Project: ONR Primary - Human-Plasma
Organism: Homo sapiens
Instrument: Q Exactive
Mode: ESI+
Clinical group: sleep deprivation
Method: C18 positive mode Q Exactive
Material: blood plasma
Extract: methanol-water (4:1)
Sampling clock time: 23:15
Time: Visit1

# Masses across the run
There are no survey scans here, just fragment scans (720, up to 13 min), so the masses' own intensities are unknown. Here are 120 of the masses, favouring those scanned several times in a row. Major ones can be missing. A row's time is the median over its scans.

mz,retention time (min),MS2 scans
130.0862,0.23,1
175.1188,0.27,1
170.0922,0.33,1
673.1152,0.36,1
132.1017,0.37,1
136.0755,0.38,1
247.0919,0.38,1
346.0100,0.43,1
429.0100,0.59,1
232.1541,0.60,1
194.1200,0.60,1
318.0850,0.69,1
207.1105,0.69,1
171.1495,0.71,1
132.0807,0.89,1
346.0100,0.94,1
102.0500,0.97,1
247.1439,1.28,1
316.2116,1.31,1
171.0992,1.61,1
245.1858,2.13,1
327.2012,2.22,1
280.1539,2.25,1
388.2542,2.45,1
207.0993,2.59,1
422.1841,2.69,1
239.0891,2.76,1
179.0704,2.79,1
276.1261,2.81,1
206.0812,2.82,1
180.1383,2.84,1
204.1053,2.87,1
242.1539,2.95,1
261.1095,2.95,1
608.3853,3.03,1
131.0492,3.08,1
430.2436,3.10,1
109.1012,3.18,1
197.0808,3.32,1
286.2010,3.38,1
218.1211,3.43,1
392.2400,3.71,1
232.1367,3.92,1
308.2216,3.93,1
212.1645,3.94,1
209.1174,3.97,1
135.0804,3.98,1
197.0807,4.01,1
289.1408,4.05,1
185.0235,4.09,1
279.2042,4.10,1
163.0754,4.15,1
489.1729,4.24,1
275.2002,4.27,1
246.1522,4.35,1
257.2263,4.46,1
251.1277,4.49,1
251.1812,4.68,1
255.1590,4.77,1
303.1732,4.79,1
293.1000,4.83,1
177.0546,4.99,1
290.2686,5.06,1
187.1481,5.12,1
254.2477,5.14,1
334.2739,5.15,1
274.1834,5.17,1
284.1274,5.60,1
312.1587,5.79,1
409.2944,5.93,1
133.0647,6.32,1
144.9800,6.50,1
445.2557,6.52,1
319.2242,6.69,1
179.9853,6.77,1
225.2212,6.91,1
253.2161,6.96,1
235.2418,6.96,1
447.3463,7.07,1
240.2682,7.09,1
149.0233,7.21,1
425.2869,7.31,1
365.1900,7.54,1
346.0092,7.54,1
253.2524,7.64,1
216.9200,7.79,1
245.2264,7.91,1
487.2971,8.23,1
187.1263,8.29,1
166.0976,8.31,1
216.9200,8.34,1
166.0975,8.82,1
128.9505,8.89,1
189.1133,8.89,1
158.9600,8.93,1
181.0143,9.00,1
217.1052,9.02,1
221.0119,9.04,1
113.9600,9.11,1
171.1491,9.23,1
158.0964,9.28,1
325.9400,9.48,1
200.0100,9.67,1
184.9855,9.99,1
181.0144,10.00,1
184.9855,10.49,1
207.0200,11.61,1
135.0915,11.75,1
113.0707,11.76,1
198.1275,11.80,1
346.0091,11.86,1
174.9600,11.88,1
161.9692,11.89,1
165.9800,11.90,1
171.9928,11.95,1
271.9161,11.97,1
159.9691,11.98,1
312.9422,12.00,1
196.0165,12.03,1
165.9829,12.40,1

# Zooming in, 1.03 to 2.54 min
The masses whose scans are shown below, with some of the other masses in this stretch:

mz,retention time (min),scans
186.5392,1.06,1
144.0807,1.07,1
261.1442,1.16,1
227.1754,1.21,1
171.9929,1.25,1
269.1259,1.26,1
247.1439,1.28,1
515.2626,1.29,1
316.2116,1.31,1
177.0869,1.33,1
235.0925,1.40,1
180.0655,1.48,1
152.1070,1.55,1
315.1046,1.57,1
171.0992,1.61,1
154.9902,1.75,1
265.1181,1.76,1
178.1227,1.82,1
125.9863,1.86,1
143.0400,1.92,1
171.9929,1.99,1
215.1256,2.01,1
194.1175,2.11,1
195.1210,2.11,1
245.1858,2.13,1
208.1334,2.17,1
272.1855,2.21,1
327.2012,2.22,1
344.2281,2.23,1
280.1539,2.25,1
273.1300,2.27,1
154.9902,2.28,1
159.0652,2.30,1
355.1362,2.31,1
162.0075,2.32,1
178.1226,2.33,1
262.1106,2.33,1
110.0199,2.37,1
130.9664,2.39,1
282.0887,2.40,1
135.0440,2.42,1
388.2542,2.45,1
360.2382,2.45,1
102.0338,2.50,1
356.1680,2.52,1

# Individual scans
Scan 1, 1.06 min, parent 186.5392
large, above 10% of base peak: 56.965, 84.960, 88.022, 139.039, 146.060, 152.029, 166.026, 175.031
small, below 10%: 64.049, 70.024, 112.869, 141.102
No confident formula. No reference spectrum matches.

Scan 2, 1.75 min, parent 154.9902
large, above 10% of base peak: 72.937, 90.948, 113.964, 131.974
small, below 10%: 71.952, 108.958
Likely inorganic or metal-containing ion. Estimated probability 0.80.

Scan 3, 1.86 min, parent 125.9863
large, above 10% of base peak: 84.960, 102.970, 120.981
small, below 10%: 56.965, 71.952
Reads as calcium adduct ion (CaC3H4NO2+). Estimated probability 0.65.

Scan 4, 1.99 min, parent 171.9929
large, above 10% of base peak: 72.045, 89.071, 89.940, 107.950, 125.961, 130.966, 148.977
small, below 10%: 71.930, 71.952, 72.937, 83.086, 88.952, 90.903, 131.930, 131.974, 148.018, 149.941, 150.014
Likely inorganic or metal-containing ion. Estimated probability 0.80.

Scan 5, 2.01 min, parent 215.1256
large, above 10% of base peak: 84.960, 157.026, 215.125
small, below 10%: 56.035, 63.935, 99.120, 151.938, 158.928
Likely inorganic or metal-containing ion. A better scan would help confirm this. Estimated probability 0.78.

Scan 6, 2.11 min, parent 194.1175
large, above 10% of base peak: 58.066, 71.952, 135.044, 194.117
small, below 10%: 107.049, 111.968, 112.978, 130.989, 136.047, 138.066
Likely formula C11H16NO2 ([M]+, ion C11H16NO2+). Estimated probability 0.81.
Fragment ions: 194.117 precursor; 135.044 C8H7O2+; 107.049 C7H7O+; 58.066 C3H8N+
Ranked candidates for C11H16NO2 [M]+: (4-carboxyphenyl)methyl-trimethylazanium, C[N+](C)(C)Cc1ccc(C(=O)O)cc1: 48%; (3-carboxyphenyl)methyl-trimethylazanium, C[N+](C)(C)Cc1cccc(C(=O)O)c1: 3%; other: 49%

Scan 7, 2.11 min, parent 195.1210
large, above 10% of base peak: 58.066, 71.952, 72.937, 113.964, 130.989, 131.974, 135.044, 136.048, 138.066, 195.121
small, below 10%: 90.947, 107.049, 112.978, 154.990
The ion is C11H16NO2+. The selected precursor is its M+1 isotope peak.

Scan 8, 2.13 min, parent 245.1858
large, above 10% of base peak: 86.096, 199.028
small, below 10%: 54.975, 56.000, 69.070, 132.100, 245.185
Likely formula C12H24N2O3 ([M+H]+, ion C12H25N2O3+). Estimated probability 0.99. Class: Carboxylic acids and derivatives.
Fragment ions: 245.185 precursor; 86.096 C5H12N+; 69.070 C5H9+
Ranked candidates for C12H24N2O3 [M+H]+: Isoleucylisoleucine, CCC(C)C(N)C(=O)NC(C(=O)O)C(C)CC: 6%; Leucylleucine, CC(C)CC(N)C(=O)NC(CC(C)C)C(=O)O: 5%; H-Leu-Ile-OH, CCC(C)C(NC(=O)C(N)CC(C)C)C(=O)O: 5%; H-Ile-Leu-OH, CCC(C)C(N)C(=O)NC(CC(C)C)C(=O)O: 4%; other: 80%

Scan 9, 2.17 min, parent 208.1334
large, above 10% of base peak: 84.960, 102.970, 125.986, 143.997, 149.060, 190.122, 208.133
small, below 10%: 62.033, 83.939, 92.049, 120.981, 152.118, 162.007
The ion is C12H18NO2+. A better scan would help confirm this. Much of the strong signal is not assigned to this ion.

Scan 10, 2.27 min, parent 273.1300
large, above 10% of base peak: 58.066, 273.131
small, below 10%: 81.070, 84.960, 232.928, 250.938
Likely inorganic or metal-containing ion. A better scan would help confirm this. Estimated probability 0.77.

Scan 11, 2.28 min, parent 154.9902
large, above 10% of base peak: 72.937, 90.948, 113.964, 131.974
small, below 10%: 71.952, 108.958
Likely inorganic or metal-containing ion. Estimated probability 0.80.

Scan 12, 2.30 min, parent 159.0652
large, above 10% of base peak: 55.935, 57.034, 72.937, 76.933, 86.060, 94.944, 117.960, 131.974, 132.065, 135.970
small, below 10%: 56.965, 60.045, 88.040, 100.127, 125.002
Tentative composition C7H11O4+. A better scan would help confirm this. Much of the strong signal is not assigned to this ion.

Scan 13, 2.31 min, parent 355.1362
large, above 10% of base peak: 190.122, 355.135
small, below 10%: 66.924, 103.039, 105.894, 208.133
Fragments with one fitting formula: 103.039 C4H7O3+. No confident formula. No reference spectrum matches.

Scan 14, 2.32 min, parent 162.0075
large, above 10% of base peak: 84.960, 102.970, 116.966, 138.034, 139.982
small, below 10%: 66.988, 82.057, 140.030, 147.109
Likely inorganic or metal-containing ion. Estimated probability 0.80.

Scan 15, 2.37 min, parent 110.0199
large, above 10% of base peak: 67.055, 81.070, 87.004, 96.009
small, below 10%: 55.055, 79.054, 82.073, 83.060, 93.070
Likely inorganic or metal-containing ion. A better scan would help confirm this. Estimated probability 0.90.

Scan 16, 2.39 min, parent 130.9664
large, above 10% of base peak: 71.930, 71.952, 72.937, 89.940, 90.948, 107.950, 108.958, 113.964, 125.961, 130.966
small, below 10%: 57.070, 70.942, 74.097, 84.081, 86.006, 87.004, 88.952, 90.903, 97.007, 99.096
Likely inorganic or metal-containing ion. Estimated probability 0.80.

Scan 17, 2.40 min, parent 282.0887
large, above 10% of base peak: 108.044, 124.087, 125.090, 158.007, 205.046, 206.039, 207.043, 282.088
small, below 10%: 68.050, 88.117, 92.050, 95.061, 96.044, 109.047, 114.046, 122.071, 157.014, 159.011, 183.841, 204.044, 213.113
Fragments with one fitting formula: 124.087 C6H10N3+, 108.044 C6H6NO+, 68.050 C4H6N+. No confident formula. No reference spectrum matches.

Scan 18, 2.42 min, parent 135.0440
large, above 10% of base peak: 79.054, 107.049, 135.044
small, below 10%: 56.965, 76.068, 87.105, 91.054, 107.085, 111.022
Likely formula C8H6O2 ([M+H]+, ion C8H7O2+). A better scan would help confirm this. Estimated probability 0.79.
Fragment ions: 135.044 precursor; 107.049 C7H7O+; 91.054 C7H7+; 79.054 C6H7+
Ranked candidates for C8H6O2 [M+H]+: Phthalaldehyde, O=Cc1ccccc1C=O: 29%; 4-oxatricyclo[4.2.1.03,7]nona-1(8),2,6-trien-5-ol, OC1OC2=CC3=CC2=C1C3: 3%; other: 68%

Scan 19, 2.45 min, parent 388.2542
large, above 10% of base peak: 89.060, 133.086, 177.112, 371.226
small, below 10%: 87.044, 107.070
Likely Octaethylene glycol, OCCOCCOCCOCCOCCOCCOCCOCCO (C16H34O9, [M+NH4]+). Estimated probability 0.90. Class: Organooxygen compounds.
Fragment ions: 371.226 C16H35O9+; 177.112 C8H17O4+ (piece *CCOCCOCCOCCO); 133.086 C6H13O3+ (piece *CCOCCOCCO); 89.060 C4H9O2+ (piece *CCOCCO)
Ranked candidates for C16H34O9 [M+NH4]+: Octaethylene glycol, OCCOCCOCCOCCOCCOCCOCCOCCO: 90%; other: 10%

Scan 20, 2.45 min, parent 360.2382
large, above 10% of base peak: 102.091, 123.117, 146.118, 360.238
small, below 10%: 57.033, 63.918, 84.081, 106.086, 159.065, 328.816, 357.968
Likely formula C18H33NO6 ([M+H]+, ion C18H34NO6+). Estimated probability 0.96.
Fragment ions: 360.238 precursor; 159.065 C7H11O4+; 146.118 C7H16NO2+; 123.117 C9H15+; 106.086 C4H12NO2+; 102.091 C5H12NO+; 84.081 C5H10N+; 57.033 C3H5O+
Ranked candidates for C18H33NO6 [M+H]+: COC(=O)CCC(=O)OC1CC(C)(C)N(OCC(C)(C)O)C(C)(C)C1: 4%; CC(C)(O)CON1C(C)(C)CC(OC(=O)CCCC(=O)O)CC1(C)C: 3%; CC1(C)CC(O)CC(C)(C)N1CCOCCOC(=O)CCCC(=O)O (in silico): 3%; other: 90%

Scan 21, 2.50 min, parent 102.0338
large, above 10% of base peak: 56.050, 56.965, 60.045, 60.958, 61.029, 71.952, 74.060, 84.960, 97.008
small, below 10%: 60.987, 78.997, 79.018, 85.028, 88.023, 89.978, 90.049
No confident formula. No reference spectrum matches.

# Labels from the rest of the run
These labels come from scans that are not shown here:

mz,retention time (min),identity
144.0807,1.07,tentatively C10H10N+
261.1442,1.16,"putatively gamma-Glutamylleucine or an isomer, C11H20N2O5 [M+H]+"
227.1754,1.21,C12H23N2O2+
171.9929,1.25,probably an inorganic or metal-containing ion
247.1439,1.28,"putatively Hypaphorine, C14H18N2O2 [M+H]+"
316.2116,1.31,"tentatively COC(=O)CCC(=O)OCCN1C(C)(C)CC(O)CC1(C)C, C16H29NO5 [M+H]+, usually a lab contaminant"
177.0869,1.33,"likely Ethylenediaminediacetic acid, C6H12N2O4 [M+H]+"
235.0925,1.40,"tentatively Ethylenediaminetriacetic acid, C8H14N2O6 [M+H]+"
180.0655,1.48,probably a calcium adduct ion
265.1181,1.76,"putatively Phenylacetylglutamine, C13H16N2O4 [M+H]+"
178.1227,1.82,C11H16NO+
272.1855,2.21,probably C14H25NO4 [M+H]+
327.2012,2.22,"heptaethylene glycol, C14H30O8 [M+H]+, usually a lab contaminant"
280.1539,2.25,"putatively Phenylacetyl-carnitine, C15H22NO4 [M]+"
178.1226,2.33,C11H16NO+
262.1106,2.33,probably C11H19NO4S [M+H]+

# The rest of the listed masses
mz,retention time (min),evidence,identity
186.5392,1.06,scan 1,unlabelled
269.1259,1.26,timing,probably [M+Na]+ of the molecule that gives 247.1439 (putatively Hypaphorine)
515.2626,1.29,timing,probably [2M+Na]+ of the molecule that gives 247.1439 (putatively Hypaphorine)
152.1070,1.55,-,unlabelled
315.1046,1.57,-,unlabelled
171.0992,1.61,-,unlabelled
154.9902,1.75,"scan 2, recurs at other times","probably an inorganic or metal-containing ion (perhaps background, or a peak's tail)"
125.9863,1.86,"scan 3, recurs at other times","probably a calcium adduct ion (perhaps background, or a peak's tail)"
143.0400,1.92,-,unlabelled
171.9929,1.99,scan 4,probably an inorganic or metal-containing ion
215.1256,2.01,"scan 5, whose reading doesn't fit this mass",unlabelled
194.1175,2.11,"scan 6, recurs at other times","probably C11H16NO2 [M]+ (perhaps background, or a peak's tail)"
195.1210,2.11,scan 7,perhaps an isotope peak of C11H16NO2+
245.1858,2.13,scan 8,probably C12H24N2O3 [M+H]+
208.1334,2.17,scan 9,probably C12H18NO2+ (the spectrum may be mixed)
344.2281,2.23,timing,"probably [M+NH4]+ of the molecule that gives 327.2012 (heptaethylene glycol), usually a lab contaminant"
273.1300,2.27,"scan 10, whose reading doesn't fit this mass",unlabelled
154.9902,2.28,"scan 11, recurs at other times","probably an inorganic or metal-containing ion (perhaps background, or a peak's tail)"
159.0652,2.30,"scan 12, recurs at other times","tentatively C7H11O4+ (the spectrum may be mixed) (perhaps background, or a peak's tail)"
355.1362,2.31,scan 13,unlabelled
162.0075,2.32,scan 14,probably an inorganic or metal-containing ion
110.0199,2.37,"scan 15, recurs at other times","probably an inorganic or metal-containing ion (perhaps background, or a peak's tail)"
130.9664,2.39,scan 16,probably an inorganic or metal-containing ion
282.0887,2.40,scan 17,unlabelled
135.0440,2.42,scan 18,probably C8H6O2 [M+H]+
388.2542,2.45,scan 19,"likely Octaethylene glycol, C16H34O9 [M+NH4]+, usually a lab contaminant"
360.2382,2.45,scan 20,probably C18H33NO6 [M+H]+
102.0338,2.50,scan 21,unlabelled
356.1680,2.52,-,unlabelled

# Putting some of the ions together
- At 1.28 min, 3 masses probably come from one molecule, putatively Hypaphorine (C14H18N2O2): 247.1439 [M+H]+, 269.1259 [M+Na]+ and 515.2626 [2M+Na]+.
- At 2.22 min, 2 masses probably come from one molecule, heptaethylene glycol (C14H30O8), usually a lab contaminant: 327.2012 [M+H]+ and 344.2281 [M+NH4]+.